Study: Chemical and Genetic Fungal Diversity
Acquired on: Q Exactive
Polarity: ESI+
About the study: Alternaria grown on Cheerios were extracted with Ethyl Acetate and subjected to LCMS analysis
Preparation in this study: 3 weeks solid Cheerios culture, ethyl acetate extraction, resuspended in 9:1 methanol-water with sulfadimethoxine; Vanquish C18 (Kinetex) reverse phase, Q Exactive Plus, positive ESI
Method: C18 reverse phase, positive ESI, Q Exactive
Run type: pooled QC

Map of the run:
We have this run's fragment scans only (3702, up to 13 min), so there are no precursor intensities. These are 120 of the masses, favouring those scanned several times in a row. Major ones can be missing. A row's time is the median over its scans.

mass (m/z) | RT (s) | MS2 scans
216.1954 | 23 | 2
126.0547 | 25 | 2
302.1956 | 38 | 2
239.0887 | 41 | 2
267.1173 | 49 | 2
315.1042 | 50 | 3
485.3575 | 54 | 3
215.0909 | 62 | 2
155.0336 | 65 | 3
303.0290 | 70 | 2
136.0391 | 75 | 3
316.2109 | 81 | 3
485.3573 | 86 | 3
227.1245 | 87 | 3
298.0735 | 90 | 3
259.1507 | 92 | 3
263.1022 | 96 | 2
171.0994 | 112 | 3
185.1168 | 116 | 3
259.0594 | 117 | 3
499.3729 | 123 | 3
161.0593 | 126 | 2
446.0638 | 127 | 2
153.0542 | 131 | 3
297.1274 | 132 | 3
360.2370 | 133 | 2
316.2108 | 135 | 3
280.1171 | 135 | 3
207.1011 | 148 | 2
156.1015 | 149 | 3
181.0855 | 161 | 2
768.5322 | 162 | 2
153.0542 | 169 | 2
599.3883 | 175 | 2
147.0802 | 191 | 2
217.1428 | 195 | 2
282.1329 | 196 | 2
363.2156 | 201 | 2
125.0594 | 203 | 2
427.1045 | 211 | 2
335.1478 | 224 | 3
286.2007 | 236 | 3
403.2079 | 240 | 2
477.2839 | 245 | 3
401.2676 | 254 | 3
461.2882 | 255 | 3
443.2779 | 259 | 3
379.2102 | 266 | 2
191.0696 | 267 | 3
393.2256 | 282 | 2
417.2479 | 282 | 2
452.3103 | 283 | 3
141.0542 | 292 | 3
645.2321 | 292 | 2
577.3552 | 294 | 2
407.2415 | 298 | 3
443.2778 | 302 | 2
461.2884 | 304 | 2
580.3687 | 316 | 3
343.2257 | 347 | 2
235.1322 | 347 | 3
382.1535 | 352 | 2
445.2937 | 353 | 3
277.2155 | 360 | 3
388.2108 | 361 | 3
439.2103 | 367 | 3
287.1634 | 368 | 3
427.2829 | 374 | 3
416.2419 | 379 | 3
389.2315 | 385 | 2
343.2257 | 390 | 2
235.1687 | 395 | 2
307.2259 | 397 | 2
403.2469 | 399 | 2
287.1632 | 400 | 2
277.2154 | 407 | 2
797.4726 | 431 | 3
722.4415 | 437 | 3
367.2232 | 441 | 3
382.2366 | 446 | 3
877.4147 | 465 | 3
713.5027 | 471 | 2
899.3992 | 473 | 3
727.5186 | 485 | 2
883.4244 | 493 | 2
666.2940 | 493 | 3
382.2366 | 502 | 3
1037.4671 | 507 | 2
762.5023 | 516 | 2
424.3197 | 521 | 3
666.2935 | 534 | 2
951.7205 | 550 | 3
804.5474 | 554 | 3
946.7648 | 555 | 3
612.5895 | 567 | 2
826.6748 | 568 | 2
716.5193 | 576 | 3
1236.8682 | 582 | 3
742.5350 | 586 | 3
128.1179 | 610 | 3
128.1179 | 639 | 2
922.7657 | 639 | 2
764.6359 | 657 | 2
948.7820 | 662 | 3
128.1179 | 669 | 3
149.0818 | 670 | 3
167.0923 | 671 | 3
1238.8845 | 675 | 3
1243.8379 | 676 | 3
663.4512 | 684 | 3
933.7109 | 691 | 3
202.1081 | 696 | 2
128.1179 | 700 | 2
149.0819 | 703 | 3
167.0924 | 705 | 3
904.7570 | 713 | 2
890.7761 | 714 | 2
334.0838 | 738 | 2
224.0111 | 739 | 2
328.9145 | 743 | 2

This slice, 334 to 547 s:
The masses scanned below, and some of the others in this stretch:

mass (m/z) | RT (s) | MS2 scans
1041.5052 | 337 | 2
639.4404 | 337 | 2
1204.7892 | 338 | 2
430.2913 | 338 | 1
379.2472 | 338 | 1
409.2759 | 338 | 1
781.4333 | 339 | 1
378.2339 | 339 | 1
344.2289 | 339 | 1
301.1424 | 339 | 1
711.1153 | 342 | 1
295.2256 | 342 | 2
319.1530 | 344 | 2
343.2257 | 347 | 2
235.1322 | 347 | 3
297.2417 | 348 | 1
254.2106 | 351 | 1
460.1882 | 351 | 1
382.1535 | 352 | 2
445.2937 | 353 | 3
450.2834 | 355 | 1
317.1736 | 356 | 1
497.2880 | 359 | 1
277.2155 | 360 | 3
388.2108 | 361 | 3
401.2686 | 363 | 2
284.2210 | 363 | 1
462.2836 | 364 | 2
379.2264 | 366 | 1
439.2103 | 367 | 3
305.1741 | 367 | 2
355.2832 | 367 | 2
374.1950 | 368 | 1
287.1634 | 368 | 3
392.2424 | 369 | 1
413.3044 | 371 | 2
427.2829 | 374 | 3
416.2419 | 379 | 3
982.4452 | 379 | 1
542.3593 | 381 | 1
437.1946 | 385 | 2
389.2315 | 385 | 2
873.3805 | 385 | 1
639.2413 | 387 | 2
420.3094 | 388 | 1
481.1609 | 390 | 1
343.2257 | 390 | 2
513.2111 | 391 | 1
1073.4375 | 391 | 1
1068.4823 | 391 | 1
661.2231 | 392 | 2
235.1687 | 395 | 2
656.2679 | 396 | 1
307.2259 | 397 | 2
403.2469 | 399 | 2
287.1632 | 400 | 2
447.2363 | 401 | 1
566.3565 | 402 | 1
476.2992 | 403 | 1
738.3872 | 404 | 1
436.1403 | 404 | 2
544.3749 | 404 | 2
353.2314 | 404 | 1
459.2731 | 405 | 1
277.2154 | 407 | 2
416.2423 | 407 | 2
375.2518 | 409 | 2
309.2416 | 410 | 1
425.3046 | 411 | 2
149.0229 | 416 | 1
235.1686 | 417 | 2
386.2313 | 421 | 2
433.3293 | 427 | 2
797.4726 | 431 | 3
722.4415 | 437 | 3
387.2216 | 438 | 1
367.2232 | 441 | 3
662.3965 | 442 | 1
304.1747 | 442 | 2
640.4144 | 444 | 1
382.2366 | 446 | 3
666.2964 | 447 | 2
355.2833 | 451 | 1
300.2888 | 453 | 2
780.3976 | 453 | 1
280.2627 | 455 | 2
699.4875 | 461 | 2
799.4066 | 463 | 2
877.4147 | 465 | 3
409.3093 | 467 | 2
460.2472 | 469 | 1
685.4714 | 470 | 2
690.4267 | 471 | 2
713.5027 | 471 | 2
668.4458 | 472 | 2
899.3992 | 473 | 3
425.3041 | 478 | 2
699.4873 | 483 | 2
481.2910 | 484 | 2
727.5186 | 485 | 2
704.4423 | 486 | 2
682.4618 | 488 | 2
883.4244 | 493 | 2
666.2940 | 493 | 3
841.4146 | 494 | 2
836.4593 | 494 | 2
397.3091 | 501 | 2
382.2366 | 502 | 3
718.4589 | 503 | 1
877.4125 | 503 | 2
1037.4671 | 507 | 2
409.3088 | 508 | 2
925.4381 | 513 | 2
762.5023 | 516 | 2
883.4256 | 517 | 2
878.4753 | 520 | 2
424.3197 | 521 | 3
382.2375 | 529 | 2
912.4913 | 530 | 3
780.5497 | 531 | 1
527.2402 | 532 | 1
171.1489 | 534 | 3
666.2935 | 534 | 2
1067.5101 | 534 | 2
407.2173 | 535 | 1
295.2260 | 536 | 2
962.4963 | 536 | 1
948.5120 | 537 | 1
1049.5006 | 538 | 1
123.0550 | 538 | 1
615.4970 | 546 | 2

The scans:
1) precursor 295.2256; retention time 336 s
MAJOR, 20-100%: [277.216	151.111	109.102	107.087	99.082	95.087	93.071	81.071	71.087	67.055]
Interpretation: Composition C18H31O3+; not identified further. A better scan would help confirm this.

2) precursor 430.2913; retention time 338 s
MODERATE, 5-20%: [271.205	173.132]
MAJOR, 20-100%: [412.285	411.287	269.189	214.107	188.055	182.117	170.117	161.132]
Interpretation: By mass alone: 173.132 C13H17+, 170.117 C9H16NO2+, 161.132 C12H17+. No confident formula. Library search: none.

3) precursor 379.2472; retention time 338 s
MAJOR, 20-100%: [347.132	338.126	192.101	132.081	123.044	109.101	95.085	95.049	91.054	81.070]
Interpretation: Likely formula C22H34O5 ([M+H]+, ion C22H35O5+). (p = 0.90). Class: Prenol lipids.
Annotated peaks: 123.044 = C7H7O2+; 109.101 = C8H13+; 95.085 = C7H11+; 95.049 = C6H7O+; 91.054 = C7H7+; 81.070 = C6H9+

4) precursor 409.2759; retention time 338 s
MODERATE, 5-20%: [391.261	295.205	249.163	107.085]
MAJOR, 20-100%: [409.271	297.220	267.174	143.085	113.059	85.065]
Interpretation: By mass alone: 143.085 C11H11+, 113.059 C6H9O2+, 107.085 C8H11+, 85.065 C5H9O+. No confident formula. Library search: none.

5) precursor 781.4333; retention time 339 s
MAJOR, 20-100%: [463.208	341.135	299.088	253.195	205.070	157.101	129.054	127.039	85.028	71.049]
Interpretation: Likely formula C41H64O14 ([M+H]+, ion C41H65O14+). (p = 0.79). Class: Steroids and steroid derivatives.
Annotated peaks: 253.195 = C19H25+; 205.070 = C8H13O6+; 157.101 = C12H13+; 129.054 = C6H9O3+; 127.039 = C6H7O3+; 85.028 = C4H5O2+; 71.049 = C4H7O+

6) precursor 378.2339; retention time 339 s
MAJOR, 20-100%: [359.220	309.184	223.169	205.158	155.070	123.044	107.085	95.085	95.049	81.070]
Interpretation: By mass alone: 155.070 C8H11O3+, 123.044 C7H7O2+, 107.085 C8H11+, 95.085 C7H11+, 95.049 C6H7O+, 81.070 C6H9+. No confident formula. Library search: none.

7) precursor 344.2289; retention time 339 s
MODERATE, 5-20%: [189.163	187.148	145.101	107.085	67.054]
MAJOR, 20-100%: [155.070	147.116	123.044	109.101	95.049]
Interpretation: Composition C22H31O3+; not identified further. What was isolated is the M+1 isotope of that ion. (p = 0.93)

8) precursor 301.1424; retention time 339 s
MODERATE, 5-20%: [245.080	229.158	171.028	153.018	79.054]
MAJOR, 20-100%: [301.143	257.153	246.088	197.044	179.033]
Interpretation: Best ion formula, uncertain: C18H21O4+. (p = 0.78).
Annotated peaks: 301.143 = C18H21O4+ (precursor); 257.153 = C17H21O2+ (CO2 lost); 246.088 = C14H14O4+•; 245.080 = C14H13O4+ (C4H8 lost); 229.158 = C16H21O+ (C2O3 lost); 179.033 = C9H7O4+ (C9H14 lost); 153.018 = C7H5O4+ (C11H16 lost); 79.054 = C6H7+

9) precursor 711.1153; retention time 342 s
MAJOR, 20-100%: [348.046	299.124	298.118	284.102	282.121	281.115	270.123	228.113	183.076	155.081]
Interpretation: Composition C21H29N8O16P2+; not identified further. (p = 1.00).
Annotated peaks: 183.076 = C8H11N2O3+; 155.081 = C7H11N2O2+

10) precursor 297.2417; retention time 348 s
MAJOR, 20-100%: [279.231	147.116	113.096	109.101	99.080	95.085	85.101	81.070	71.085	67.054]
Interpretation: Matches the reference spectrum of FA 18:1;O2: C18H34O4, ion [M+H-H2O]+. Compound class: fatty acid.
Annotated peaks: 279.231 = C18H31O2+ (H2O lost); 147.116 = C11H15+; 113.096 = C7H13O+ (C11H20O2 lost); 109.101 = C8H13+ (C10H20O3 lost); 99.080 = C6H11O+ (C12H22O2 lost); 95.085 = C7H11+; 85.101 = C6H13+; 81.070 = C6H9+; 71.085 = C5H11+; 67.054 = C5H7+

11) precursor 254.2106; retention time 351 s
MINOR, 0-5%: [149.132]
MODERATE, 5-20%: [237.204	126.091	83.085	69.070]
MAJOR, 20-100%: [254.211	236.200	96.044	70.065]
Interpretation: Composition C15H28NO2+; not identified further. (p = 1.00).
Annotated peaks: 254.211 = C15H28NO2+ (precursor); 236.200 = C15H26NO+ (H2O lost); 149.132 = C11H17+ (C4H11NO2 lost); 126.091 = C7H12NO+ (C8H16O lost); 96.044 = C5H6NO+ (C10H22O lost); 83.085 = C6H11+ (C9H17NO2 lost); 70.065 = C4H8N+ (C11H20O2 lost); 69.070 = C5H9+ (C10H19NO2 lost)

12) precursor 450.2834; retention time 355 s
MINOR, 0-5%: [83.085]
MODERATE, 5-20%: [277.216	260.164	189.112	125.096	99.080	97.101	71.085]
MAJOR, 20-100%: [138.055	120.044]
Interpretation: Likely formula C25H39NO6 ([M+H]+, ion C25H40NO6+). (p = 0.95).
Annotated peaks: 277.216 = C18H29O2+ (C7H11NO4 lost); 260.164 = C16H22NO2+ (C9H18O4 lost); 189.112 = C9H17O4+; 138.055 = C7H8NO2+; 125.096 = C8H13O+; 120.044 = C7H6NO+; 99.080 = C6H11O+; 97.101 = C7H13+; 83.085 = C6H11+; 71.085 = C5H11+

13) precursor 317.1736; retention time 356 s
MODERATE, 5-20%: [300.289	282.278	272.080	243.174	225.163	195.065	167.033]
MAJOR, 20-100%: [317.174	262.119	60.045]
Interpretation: Best ion formula, uncertain: C19H25O4+. This spectrum alone may not be enough to confirm it.

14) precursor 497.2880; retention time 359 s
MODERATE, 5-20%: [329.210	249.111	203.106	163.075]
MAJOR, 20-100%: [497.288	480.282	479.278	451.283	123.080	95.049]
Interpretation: Composition C30H41O6+; not identified further. (p = 0.99).
Annotated peaks: 497.288 = C30H41O6+ (precursor); 479.278 = C30H39O5+ (H2O lost); 451.283 = C29H39O4+ (CH2O2 lost); 329.210 = C21H29O3+ (C9H12O3 lost); 249.111 = C14H17O4+; 203.106 = C13H15O2+; 163.075 = C10H11O2+; 123.080 = C8H11O+; 95.049 = C6H7O+

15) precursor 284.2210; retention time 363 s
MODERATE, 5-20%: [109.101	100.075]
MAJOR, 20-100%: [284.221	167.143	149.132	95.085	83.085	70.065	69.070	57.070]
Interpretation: Composition C16H30NO3+; not identified further. (p = 0.93).
Annotated peaks: 284.221 = C16H30NO3+ (precursor); 167.143 = C11H19O+ (C5H11NO2 lost); 149.132 = C11H17+ (C5H13NO3 lost); 109.101 = C8H13+ (C8H17NO3 lost); 100.075 = C5H10NO+ (C11H20O2 lost); 95.085 = C7H11+ (C9H19NO3 lost); 83.085 = C6H11+; 70.065 = C4H8N+; 69.070 = C5H9+; 57.070 = C4H9+

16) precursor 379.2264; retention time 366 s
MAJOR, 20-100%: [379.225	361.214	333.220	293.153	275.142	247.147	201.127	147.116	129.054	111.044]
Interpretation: Composition C25H31O3+; not identified further. (p = 1.00).
Annotated peaks: 379.225 = C25H31O3+ (precursor); 361.214 = C25H29O2+ (H2O lost); 333.220 = C24H29O+ (CH2O2 lost); 293.153 = C20H21O2+ (C5H10O lost); 275.142 = C20H19O+ (C5H12O2 lost); 247.147 = C19H19+ (C6H12O3 lost); 201.127 = C14H17O+ (C11H14O2 lost); 147.116 = C11H15+; 129.054 = C6H9O3+; 111.044 = C6H7O2+

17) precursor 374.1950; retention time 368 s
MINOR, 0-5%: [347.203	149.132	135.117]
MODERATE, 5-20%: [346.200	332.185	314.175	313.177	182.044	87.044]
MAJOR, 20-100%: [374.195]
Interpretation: Likely formula C21H27NO5 ([M+H]+, ion C21H28NO5+). (p = 0.95).
Annotated peaks: 374.195 = C21H28NO5+ (precursor); 346.200 = C20H28NO4+ (CO lost); 332.185 = C19H26NO4+ (C2H2O lost); 314.175 = C19H24NO3+ (C2H4O2 lost); 182.044 = C8H8NO4+ (C13H20O lost); 149.132 = C11H17+; 135.117 = C10H15+; 87.044 = C4H7O2+
Candidates for C21H27NO5 [M+H]+, with the chance of each: CC(=O)OCCNc1cc(C2C(C)C=CC3CCCCC32)oc(=O)c1C=O (in silico) 0.13; other 0.87

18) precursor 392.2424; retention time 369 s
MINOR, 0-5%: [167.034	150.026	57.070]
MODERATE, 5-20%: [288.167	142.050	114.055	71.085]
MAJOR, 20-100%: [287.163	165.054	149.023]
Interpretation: Likely formula C22H30O5 ([M+NH4]+, ion C22H34NO5+). (p = 0.96).
Annotated peaks: 287.163 = C18H23O3+ (C4H11NO2 lost); 167.034 = C8H7O4+; 165.054 = C9H9O3+; 149.023 = C8H5O3+; 71.085 = C5H11+; 57.070 = C4H9+

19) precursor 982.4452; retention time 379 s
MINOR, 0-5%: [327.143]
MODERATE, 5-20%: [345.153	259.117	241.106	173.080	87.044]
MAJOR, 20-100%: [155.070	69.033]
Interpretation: Likely formula C44H68O23 ([M+NH4]+, ion C44H72NO23+). (p = 0.92).
Annotated peaks: 345.153 = C16H25O8+; 327.143 = C16H23O7+; 259.117 = C12H19O6+; 241.106 = C12H17O5+; 173.080 = C8H13O4+; 155.070 = C8H11O3+; 87.044 = C4H7O2+; 69.033 = C4H5O+
Candidates for C44H68O23 [M+NH4]+, with the chance of each: CC(O)CC(=O)OC(C)CC(=O)OC(C)CC(=O)OC(C)CC(=O)OC(C)CC(=O)OC(C)CC(=O)OC(C)CC(=O)OC(C)CC(=O)OC(C)CC(=O)OC(C)CC(=O)OC(C)CC(=O)O (in silico) 0.19; other 0.81

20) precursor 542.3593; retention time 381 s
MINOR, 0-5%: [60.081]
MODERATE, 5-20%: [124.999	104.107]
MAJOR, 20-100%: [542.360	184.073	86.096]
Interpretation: Composition C29H53NO6P+; not identified further. (p = 0.99).
Annotated peaks: 542.360 = C29H53NO6P+ (precursor); 184.073 = C5H15NO4P+; 124.999 = C2H6O4P+; 104.107 = C5H14NO+; 86.096 = C5H12N+; 60.081 = C3H10N+
Candidates for C29H53NO6P [M]+, with the chance of each: CCCCCC=CCC=CCC=CCC=CCCCC(=O)OC(CC)COP(=O)(O)OCC[N+](C)(C)C 0.10; CC(CCC(=O)O)C1CCC2C3CCC4CC(OP(=O)(O)OCC[N+](C)(C)C)CCC4(C)C3CCC12C 0.04; other 0.86

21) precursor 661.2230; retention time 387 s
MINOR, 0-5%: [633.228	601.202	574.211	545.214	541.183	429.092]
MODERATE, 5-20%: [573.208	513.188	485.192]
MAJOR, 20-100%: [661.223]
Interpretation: Level 2: C34H38O12 | [M+Na]+ | CC(=O)OC1(C)C(=O)C2=COC3(C=C2C(=C2C(=O)C(C)(OC(C)=O)C(=O)C4=COC5(CCCC(C)O5)CC42)C1=O)CCCC(C)O3.
Annotated peaks: 661.223 = C34H38NaO12+ (precursor); 633.228 = C33H38NaO11+ (CO lost); 601.202 = C32H34NaO10+ (C2H4O2 lost); 573.208 = C31H34NaO9+ (C3H4O3 lost); 485.192 = C28H30NaO6+ (C6H8O6 lost); 429.092 = C23H18NaO7+

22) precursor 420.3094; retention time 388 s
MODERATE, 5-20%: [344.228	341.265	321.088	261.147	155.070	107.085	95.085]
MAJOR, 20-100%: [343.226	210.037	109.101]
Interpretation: Likely formula C25H38O4 ([M+NH4]+, ion C25H42NO4+). (p = 0.92).
Annotated peaks: 343.226 = C22H31O3+; 261.147 = C16H21O3+ (C9H21NO lost); 155.070 = C8H11O3+; 109.101 = C8H13+; 107.085 = C8H11+; 95.085 = C7H11+

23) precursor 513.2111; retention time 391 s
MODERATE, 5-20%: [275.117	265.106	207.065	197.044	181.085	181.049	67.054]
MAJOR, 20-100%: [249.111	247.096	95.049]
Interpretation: Composition C28H33O9+; not identified further. (p = 1.00).
Annotated peaks: 265.106 = C14H17O5+; 249.111 = C14H17O4+; 247.096 = C14H15O4+; 207.065 = C11H11O4+; 197.044 = C9H9O5+; 181.085 = C10H13O3+; 181.049 = C9H9O4+; 95.049 = C6H7O+; 67.054 = C5H7+

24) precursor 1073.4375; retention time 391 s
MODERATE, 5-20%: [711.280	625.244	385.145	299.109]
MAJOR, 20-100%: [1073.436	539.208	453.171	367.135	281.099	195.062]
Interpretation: Likely formula C48H74O25 ([M+Na]+, ion C48H74NaO25+). (p = 0.92). Class: Carboxylic acids and derivatives.
Annotated peaks: 1073.436 = C48H74NaO25+ (precursor); 711.280 = C32H48NaO16+; 625.244 = C28H42NaO14+; 453.171 = C20H30NaO10+; 385.145 = C16H26NaO9+; 367.135 = C16H24NaO8+; 299.109 = C12H20NaO7+; 281.099 = C12H18NaO6+; 195.062 = C8H12NaO4+
Candidates for C48H74O25 [M+Na]+, with the chance of each: CC(O)CC(=O)OC(C)CC(=O)OC(C)CC(=O)OC(C)CC(=O)OC(C)CC(=O)OC(C)CC(=O)OC(C)CC(=O)OC(C)CC(=O)OC(C)CC(=O)OC(C)CC(=O)OC(C)CC(=O)OC(C)CC(=O)O (in silico) 0.22; other 0.78

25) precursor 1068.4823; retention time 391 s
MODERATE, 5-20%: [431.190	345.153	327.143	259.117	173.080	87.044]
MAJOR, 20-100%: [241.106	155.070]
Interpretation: Comes out with scan 24, and together they fit one molecule, C48H74O25, as [M+Na]+ there and [M+NH4]+ here. The ion is then C48H78NO25+.
Annotated peaks: 431.190 = C20H31O10+; 345.153 = C16H25O8+; 327.143 = C16H23O7+; 259.117 = C12H19O6+; 241.106 = C12H17O5+; 173.080 = C8H13O4+; 155.070 = C8H11O3+; 87.044 = C4H7O2+
Candidates for C48H74O25 [M+NH4]+, with the chance of each: CC(O)CC(=O)OC(C)CC(=O)OC(C)CC(=O)OC(C)CC(=O)OC(C)CC(=O)OC(C)CC(=O)OC(C)CC(=O)OC(C)CC(=O)OC(C)CC(=O)OC(C)CC(=O)OC(C)CC(=O)OC(C)CC(=O)O (in silico) 0.21; other 0.79

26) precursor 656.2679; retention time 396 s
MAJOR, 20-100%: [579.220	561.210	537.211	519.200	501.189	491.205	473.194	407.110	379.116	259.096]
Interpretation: Appears at about the same time as scan 21, and together they fit one molecule, C34H38O12, as [M+Na]+ there and [M+NH4]+ here. That would make the ion C34H42NO12+.
Annotated peaks: 579.220 = C32H35O10+ (C2H7NO2 lost); 561.210 = C32H33O9+; 537.211 = C30H33O9+ (C4H9NO3 lost); 519.200 = C30H31O8+ (C4H11NO4 lost); 491.205 = C29H31O7+ (C5H11NO5 lost); 473.194 = C29H29O6+ (C5H13NO6 lost); 407.110 = C23H19O7+; 379.116 = C22H19O6+; 259.096 = C15H15O4+

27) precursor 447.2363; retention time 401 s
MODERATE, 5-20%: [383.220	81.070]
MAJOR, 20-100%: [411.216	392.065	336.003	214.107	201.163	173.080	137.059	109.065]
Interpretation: Best ion formula, uncertain: C25H35O7+. (p = 0.78).
Annotated peaks: 411.216 = C25H31O5+ (2 H2O lost); 383.220 = C24H31O4+ (CH2O2 + H2O lost); 201.163 = C15H21+; 173.080 = C8H13O4+; 137.059 = C8H9O2+; 109.065 = C7H9O+; 81.070 = C6H9+

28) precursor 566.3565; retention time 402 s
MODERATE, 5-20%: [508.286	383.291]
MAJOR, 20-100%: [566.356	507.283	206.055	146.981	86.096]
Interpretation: Composition C29H54NNaO6P+; not identified further. Another ion of the same compound would help confirm this. (p = 0.95).
Annotated peaks: 566.356 = C29H54NNaO6P+ (precursor); 507.283 = C26H45NaO6P+ (C3H9N lost); 206.055 = C5H14NNaO4P+; 146.981 = C2H5NaO4P+; 86.096 = C5H12N+

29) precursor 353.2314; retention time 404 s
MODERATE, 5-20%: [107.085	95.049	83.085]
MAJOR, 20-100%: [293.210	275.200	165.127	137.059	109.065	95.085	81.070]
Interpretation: Likely formula C20H32O5 ([M+H]+, ion C20H33O5+). (p = 0.84).
Annotated peaks: 293.210 = C18H29O3+ (C2H4O2 lost); 275.200 = C18H27O2+ (C2H6O3 lost); 165.127 = C11H17O+ (C9H16O4 lost); 137.059 = C8H9O2+; 109.065 = C7H9O+; 107.085 = C8H11+; 95.085 = C7H11+; 95.049 = C6H7O+; 83.085 = C6H11+; 81.070 = C6H9+

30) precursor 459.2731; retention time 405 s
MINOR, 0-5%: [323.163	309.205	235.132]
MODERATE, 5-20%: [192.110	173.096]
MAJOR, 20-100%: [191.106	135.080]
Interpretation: Likely CCCCOCCOCC(O)COc1ccc(C(C)(C)c2ccc(OCC3CO3)cc2)cc1 (C27H38O6, [M+H]+). (p = 0.71). Class: Benzene and substituted derivatives.
Annotated peaks: 309.205 = C18H29O4+ (*C(C)(C)c1ccc(OCC(O)COCCOCCCC)cc1); 235.132 = C14H19O3+; 191.106 = C12H15O2+ (*C(C)(C)c1ccc(OCC2CO2)cc1); 173.096 = C12H13O+; 135.080 = C9H11O+
Candidates for C27H38O6 [M+H]+, with the chance of each: CCCCOCCOCC(O)COc1ccc(C(C)(C)c2ccc(OCC3CO3)cc2)cc1 0.71; other 0.29

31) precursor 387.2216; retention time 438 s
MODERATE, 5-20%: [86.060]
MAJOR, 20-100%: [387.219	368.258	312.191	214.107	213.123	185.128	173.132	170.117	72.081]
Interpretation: Best ion formula, uncertain: C17H31N4O6+. A better scan would help confirm this. (p = 0.72).
Annotated peaks: 387.219 = C17H31N4O6+ (precursor); 312.191 = C15H26N3O4+ (C2H5NO2 lost); 214.107 = C10H16NO4+ (C7H15N3O2 lost); 213.123 = C10H17N2O3+ (C7H14N2O3 lost); 185.128 = C9H17N2O2+; 173.132 = C13H17+; 170.117 = C9H16NO2+; 86.060 = C4H8NO+; 72.081 = C4H10N+
Candidates for C17H30N4O6 [M+H]+, with the chance of each: CC(C)C(NC(=O)C1CC(O)CN1)C(=O)NC(C(=O)NCC(=O)O)C(C)C (in silico) 0.12; other 0.88

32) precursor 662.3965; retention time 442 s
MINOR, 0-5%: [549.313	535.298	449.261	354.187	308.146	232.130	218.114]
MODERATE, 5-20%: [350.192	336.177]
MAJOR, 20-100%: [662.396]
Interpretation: Likely formula C33H57N3O9 ([M+Na]+, ion C33H57N3NaO9+). (p = 1.00). Class: Peptidomimetics.
Annotated peaks: 662.396 = C33H57N3NaO9+ (precursor); 549.313 = C27H46N2NaO8+ (C6H11NO lost); 535.298 = C26H44N2NaO8+ (C7H13NO lost); 449.261 = C22H38N2NaO6+; 308.146 = C14H23NNaO5+; 232.130 = C12H19NNaO2+; 218.114 = C11H17NNaO2+

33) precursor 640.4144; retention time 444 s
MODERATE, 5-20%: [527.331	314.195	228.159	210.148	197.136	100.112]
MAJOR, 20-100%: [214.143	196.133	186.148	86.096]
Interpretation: Comes out with scan 32, and the two masses fit one molecule, C33H57N3O9, as [M+Na]+ there and [M+H]+ here. [M+H]+, C33H57N3O9, CC(C)C1OC(=O)C(C(C)C)N(C)C(=O)C(C(C)C)OC(=O)C(C(C)C)N(C)C(=O)C(C(C)C)OC(=O)C(C(C)C)N(C)C1=O, Enniatin B [level 2]. (Organic acids and derivatives / Peptidomimetics).
Annotated peaks: 527.331 = C27H47N2O8+ (C6H11NO lost); 314.195 = C16H28NO5+; 214.143 = C11H20NO3+; 196.133 = C11H18NO2+; 186.148 = C10H20NO2+; 86.096 = C5H12N+

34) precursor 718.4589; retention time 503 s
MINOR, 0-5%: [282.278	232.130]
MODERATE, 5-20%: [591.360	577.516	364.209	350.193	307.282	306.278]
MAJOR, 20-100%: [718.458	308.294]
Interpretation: Likely formula C37H65N3O9 ([M+Na]+, ion C37H65N3NaO9+). (p = 0.98). Class: Peptidomimetics.
Annotated peaks: 718.458 = C37H65N3NaO9+ (precursor); 591.360 = C30H52N2NaO8+ (C7H13NO lost); 364.209 = C18H31NNaO5+; 350.193 = C17H29NNaO5+; 308.294 = C20H38NO+; 306.278 = C20H36NO+; 282.278 = C18H36NO+; 232.130 = C12H19NNaO2+

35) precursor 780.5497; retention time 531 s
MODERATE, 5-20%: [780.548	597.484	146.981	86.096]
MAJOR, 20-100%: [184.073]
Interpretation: Likely the lipid PC 36:5 (C44H78NO8P, [M+H]+). (p = 0.82).
Annotated peaks: 780.548 = C44H79NO8P+ (precursor); 597.484 = C32H70O7P+ (C12H9NO lost); 184.073 = C5H15NO4P+; 86.096 = C5H12N+

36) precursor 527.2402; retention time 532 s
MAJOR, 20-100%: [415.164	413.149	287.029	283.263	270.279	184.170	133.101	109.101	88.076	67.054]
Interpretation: By mass alone: 133.101 C10H13+, 109.101 C8H13+, 88.076 C4H10NO+, 67.054 C5H7+. Ranked ion formulas (unconfirmed): C25H39N2O8S+ 0.21. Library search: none.

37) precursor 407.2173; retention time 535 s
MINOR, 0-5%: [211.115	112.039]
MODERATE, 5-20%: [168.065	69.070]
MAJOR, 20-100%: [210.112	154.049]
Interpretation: By mass alone: 168.065 C8H10NO3+, 154.049 C7H8NO3+, 69.070 C5H9+. Ranked ion formulas (unconfirmed): C21H31N2O6+ 0.15. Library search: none.

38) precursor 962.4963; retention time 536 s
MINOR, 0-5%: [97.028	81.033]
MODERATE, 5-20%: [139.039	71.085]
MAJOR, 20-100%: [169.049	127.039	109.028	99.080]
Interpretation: Best ion formula, uncertain: C46H76NO20+. (p = 0.60).
Annotated peaks: 169.049 = C8H9O4+; 139.039 = C7H7O3+; 127.039 = C6H7O3+; 109.028 = C6H5O2+; 99.080 = C6H11O+; 97.028 = C5H5O2+; 81.033 = C5H5O+; 71.085 = C5H11+

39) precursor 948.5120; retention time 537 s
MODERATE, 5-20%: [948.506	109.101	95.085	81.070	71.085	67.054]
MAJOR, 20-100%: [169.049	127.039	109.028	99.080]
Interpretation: By mass alone: 169.049 C8H9O4+, 127.039 C6H7O3+, 109.101 C8H13+, 109.028 C6H5O2+, 99.080 C6H11O+, 95.085 C7H11+, 81.070 C6H9+, 71.085 C5H11+, 67.054 C5H7+. No confident formula. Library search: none.

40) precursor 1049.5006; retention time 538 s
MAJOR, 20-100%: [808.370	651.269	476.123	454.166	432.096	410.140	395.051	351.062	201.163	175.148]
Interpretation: No confident formula. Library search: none.

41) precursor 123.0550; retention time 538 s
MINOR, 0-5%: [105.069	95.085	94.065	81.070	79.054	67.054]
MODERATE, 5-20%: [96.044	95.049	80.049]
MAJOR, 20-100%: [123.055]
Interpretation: Composition C6H7N2O+; not identified further.

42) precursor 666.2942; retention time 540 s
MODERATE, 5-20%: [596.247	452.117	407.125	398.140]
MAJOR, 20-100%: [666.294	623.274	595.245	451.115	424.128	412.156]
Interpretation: No confident formula. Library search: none.

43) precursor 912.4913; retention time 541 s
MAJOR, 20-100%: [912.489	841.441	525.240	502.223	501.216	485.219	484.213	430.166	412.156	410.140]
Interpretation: No confident formula. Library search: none.

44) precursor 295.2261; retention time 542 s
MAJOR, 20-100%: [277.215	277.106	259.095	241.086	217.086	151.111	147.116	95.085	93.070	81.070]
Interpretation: Likely formula C18H30O3 ([M+H]+, ion C18H31O3+). (p = 0.77).
Annotated peaks: 277.215 = C18H29O2+ (H2O lost); 151.111 = C10H15O+ (C8H16O2 lost); 147.116 = C11H15+ (C7H16O3 lost); 95.085 = C7H11+; 93.070 = C7H9+; 81.070 = C6H9+

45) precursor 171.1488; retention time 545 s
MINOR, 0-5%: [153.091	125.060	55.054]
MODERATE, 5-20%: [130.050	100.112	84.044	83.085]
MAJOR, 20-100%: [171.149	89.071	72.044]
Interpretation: Tentatively 3-Cyclohexyl-1,1-dimethylurea, CN(C)C(=O)NC1CCCCC1 (C9H18N2O, [M+H]+). (p = 0.63).
Annotated peaks: 171.149 = C9H19N2O+ (precursor); 100.112 = C6H14N+ (C3H5NO lost); 89.071 = C3H9N2O+ (C6H10 lost); 84.044 = C4H6NO+ (C5H13N lost); 83.085 = C6H11+ (C3H8N2O lost); 72.044 = C3H6NO+ (C6H13N lost); 55.054 = C4H7+ (C5H12N2O lost)
Candidates for C9H18N2O [M+H]+, with the chance of each: 3-Cyclohexyl-1,1-dimethylurea, CN(C)C(=O)NC1CCCCC1 0.63; other 0.37

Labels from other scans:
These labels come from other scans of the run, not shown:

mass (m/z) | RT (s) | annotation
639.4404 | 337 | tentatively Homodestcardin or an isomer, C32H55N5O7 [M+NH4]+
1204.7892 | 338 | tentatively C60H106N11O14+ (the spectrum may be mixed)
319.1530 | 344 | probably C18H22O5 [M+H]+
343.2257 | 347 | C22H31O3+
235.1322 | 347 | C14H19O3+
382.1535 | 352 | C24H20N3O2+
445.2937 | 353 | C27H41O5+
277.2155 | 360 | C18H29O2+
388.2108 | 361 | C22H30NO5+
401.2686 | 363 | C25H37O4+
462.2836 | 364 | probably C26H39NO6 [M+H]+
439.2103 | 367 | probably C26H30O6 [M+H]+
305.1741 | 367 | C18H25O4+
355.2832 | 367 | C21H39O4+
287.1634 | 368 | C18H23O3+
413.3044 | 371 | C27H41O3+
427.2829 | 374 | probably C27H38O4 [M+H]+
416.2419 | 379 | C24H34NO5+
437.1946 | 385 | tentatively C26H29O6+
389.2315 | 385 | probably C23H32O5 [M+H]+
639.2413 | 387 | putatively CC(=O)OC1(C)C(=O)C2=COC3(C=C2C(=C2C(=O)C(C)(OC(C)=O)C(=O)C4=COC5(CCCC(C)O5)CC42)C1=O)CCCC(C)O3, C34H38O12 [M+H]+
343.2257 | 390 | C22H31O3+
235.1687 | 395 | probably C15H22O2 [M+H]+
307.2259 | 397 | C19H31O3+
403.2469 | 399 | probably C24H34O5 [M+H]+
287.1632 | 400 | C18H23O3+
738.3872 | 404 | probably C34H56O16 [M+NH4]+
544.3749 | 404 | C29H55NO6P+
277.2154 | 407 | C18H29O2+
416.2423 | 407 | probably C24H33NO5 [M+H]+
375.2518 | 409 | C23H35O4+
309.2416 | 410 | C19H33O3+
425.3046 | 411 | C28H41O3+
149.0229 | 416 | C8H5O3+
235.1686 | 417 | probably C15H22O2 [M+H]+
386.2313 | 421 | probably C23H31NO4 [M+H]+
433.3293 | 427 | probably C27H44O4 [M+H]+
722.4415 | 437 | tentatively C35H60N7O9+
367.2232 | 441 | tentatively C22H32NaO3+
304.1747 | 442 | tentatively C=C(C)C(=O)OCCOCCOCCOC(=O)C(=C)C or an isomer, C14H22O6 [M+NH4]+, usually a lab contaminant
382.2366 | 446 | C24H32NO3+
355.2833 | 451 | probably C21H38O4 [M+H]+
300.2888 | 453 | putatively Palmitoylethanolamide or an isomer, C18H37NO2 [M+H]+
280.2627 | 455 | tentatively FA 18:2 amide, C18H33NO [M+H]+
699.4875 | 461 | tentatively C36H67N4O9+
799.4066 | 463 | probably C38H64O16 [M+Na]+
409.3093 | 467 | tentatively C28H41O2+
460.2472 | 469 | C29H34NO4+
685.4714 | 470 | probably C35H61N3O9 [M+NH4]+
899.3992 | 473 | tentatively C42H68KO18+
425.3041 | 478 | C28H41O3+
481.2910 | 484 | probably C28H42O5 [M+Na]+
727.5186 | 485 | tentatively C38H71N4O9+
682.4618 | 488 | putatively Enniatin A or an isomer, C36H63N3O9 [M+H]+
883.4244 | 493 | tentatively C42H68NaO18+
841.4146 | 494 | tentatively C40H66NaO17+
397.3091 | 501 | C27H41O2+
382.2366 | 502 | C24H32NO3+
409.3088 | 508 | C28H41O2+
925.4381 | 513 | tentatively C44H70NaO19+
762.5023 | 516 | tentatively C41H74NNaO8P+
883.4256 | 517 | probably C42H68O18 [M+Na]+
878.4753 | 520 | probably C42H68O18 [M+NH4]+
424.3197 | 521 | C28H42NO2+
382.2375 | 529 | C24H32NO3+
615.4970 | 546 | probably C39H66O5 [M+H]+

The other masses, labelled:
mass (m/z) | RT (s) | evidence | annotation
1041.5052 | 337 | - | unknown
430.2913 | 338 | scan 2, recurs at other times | unknown (perhaps background, or a peak's tail)
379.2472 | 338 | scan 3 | probably C22H34O5 [M+H]+
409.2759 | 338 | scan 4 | unknown
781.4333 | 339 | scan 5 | probably C41H64O14 [M+H]+
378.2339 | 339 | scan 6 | unknown
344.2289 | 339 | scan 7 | perhaps an isotope peak of C22H31O3+
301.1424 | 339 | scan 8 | tentatively C18H21O4+
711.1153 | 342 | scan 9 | C21H29N8O16P2+
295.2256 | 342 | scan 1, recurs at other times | probably C18H31O3+ (perhaps background, or a peak's tail)
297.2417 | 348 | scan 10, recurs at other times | putatively FA 18:1;O2, C18H34O4 [M+H-H2O]+ (perhaps background, or a peak's tail)
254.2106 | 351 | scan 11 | C15H28NO2+
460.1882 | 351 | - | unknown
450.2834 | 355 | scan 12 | probably C25H39NO6 [M+H]+
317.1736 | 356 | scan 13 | tentatively C19H25O4+
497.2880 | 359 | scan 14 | C30H41O6+
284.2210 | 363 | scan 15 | C16H30NO3+
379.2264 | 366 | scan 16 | C25H31O3+
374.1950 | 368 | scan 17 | probably C21H27NO5 [M+H]+
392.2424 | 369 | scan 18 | probably C22H30O5 [M+NH4]+
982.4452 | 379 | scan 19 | probably C44H68O23 [M+NH4]+
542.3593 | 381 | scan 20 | C29H53NO6P+
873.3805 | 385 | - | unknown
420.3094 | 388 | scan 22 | probably C25H38O4 [M+NH4]+
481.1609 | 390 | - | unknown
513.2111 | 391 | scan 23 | C28H33O9+
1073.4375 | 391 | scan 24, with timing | probably [M+Na]+ of the molecule that gives 1068.4823 (C48H74O25)
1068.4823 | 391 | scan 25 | probably C48H74O25 [M+NH4]+
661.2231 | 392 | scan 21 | putatively CC(=O)OC1(C)C(=O)C2=COC3(C=C2C(=C2C(=O)C(C)(OC(C)=O)C(=O)C4=COC5(CCCC(C)O5)CC42)C1=O)CCCC(C)O3, C34H38O12 [M+Na]+
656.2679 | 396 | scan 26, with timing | probably [M+NH4]+ of the molecule that gives 661.2231 (C34H38O12)
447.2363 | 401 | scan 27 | tentatively C25H35O7+
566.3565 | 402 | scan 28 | probably C29H54NNaO6P+
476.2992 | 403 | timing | probably [M+NH4]+ of the molecule that gives 459.2731 (C27H38O6), usually a lab contaminant
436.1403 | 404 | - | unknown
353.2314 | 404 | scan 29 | probably C20H32O5 [M+H]+
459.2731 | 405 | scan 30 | likely CCCCOCCOCC(O)COc1ccc(C(C)(C)c2ccc(OCC3CO3)cc2)cc1, C27H38O6 [M+H]+, usually a lab contaminant
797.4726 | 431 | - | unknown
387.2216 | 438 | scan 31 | tentatively C17H31N4O6+
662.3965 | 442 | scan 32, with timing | probably [M+Na]+ of the molecule that gives 640.4144 (putatively Enniatin B)
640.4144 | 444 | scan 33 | putatively Enniatin B, C33H57N3O9 [M+H]+
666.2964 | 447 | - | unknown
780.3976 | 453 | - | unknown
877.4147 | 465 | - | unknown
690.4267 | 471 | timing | probably [M+Na]+ of the molecule that gives 685.4714 (C35H61N3O9)
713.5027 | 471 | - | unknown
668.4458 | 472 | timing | probably [M+H]+ of the molecule that gives 685.4714 (C35H61N3O9)
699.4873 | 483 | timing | probably [M+NH4]+ of the molecule that gives 682.4618 (putatively Enniatin A or an isomer)
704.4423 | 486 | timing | probably [M+Na]+ of the molecule that gives 682.4618 (putatively Enniatin A or an isomer)
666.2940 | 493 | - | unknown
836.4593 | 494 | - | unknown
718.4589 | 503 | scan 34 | probably C37H65N3O9 [M+Na]+
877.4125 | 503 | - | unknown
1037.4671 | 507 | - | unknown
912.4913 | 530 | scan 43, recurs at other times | unknown (perhaps background, or a peak's tail)
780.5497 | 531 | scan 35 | likely PC 36:5, C44H78NO8P [M+H]+
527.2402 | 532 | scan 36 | unknown
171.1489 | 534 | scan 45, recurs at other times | tentatively 3-Cyclohexyl-1,1-dimethylurea, C9H18N2O [M+H]+ (perhaps background, or a peak's tail)
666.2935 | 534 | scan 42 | unknown
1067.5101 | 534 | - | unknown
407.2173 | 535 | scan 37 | unknown
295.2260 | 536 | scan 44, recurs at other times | probably C18H30O3 [M+H]+ (perhaps background, or a peak's tail)
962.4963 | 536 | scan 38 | tentatively C46H76NO20+
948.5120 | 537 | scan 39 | unknown
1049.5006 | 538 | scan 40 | unknown
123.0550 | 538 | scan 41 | probably C6H7N2O+

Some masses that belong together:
- At 391 s, 2 masses probably come from one molecule, C48H74O25: 1068.4823 [M+NH4]+ and 1073.4375 [M+Na]+.
- At 392 s, 2 masses probably come from one molecule, putatively CC(=O)OC1(C)C(=O)C2=COC3(C=C2C(=C2C(=O)C(C)(OC(C)=O)C(=O)C4=COC5(CCCC(C)O5)CC42)C1=O)CCCC(C)O3 (C34H38O12): 661.2231 [M+Na]+ and 656.2679 [M+NH4]+.
- At 405 s, 2 masses probably come from one molecule, likely CCCCOCCOCC(O)COc1ccc(C(C)(C)c2ccc(OCC3CO3)cc2)cc1 (C27H38O6), usually a lab contaminant: 459.2731 [M+H]+ and 476.2992 [M+NH4]+.
- At 444 s, 2 masses probably come from one molecule, putatively Enniatin B (C33H57N3O9): 640.4144 [M+H]+ and 662.3965 [M+Na]+.
- At 470 s, 3 masses probably come from one molecule, C35H61N3O9: 685.4714 [M+NH4]+, 668.4458 [M+H]+ and 690.4267 [M+Na]+.
- At 488 s, 3 masses probably come from one molecule, putatively Enniatin A or an isomer (C36H63N3O9): 682.4618 [M+H]+, 704.4423 [M+Na]+ and 699.4873 [M+NH4]+.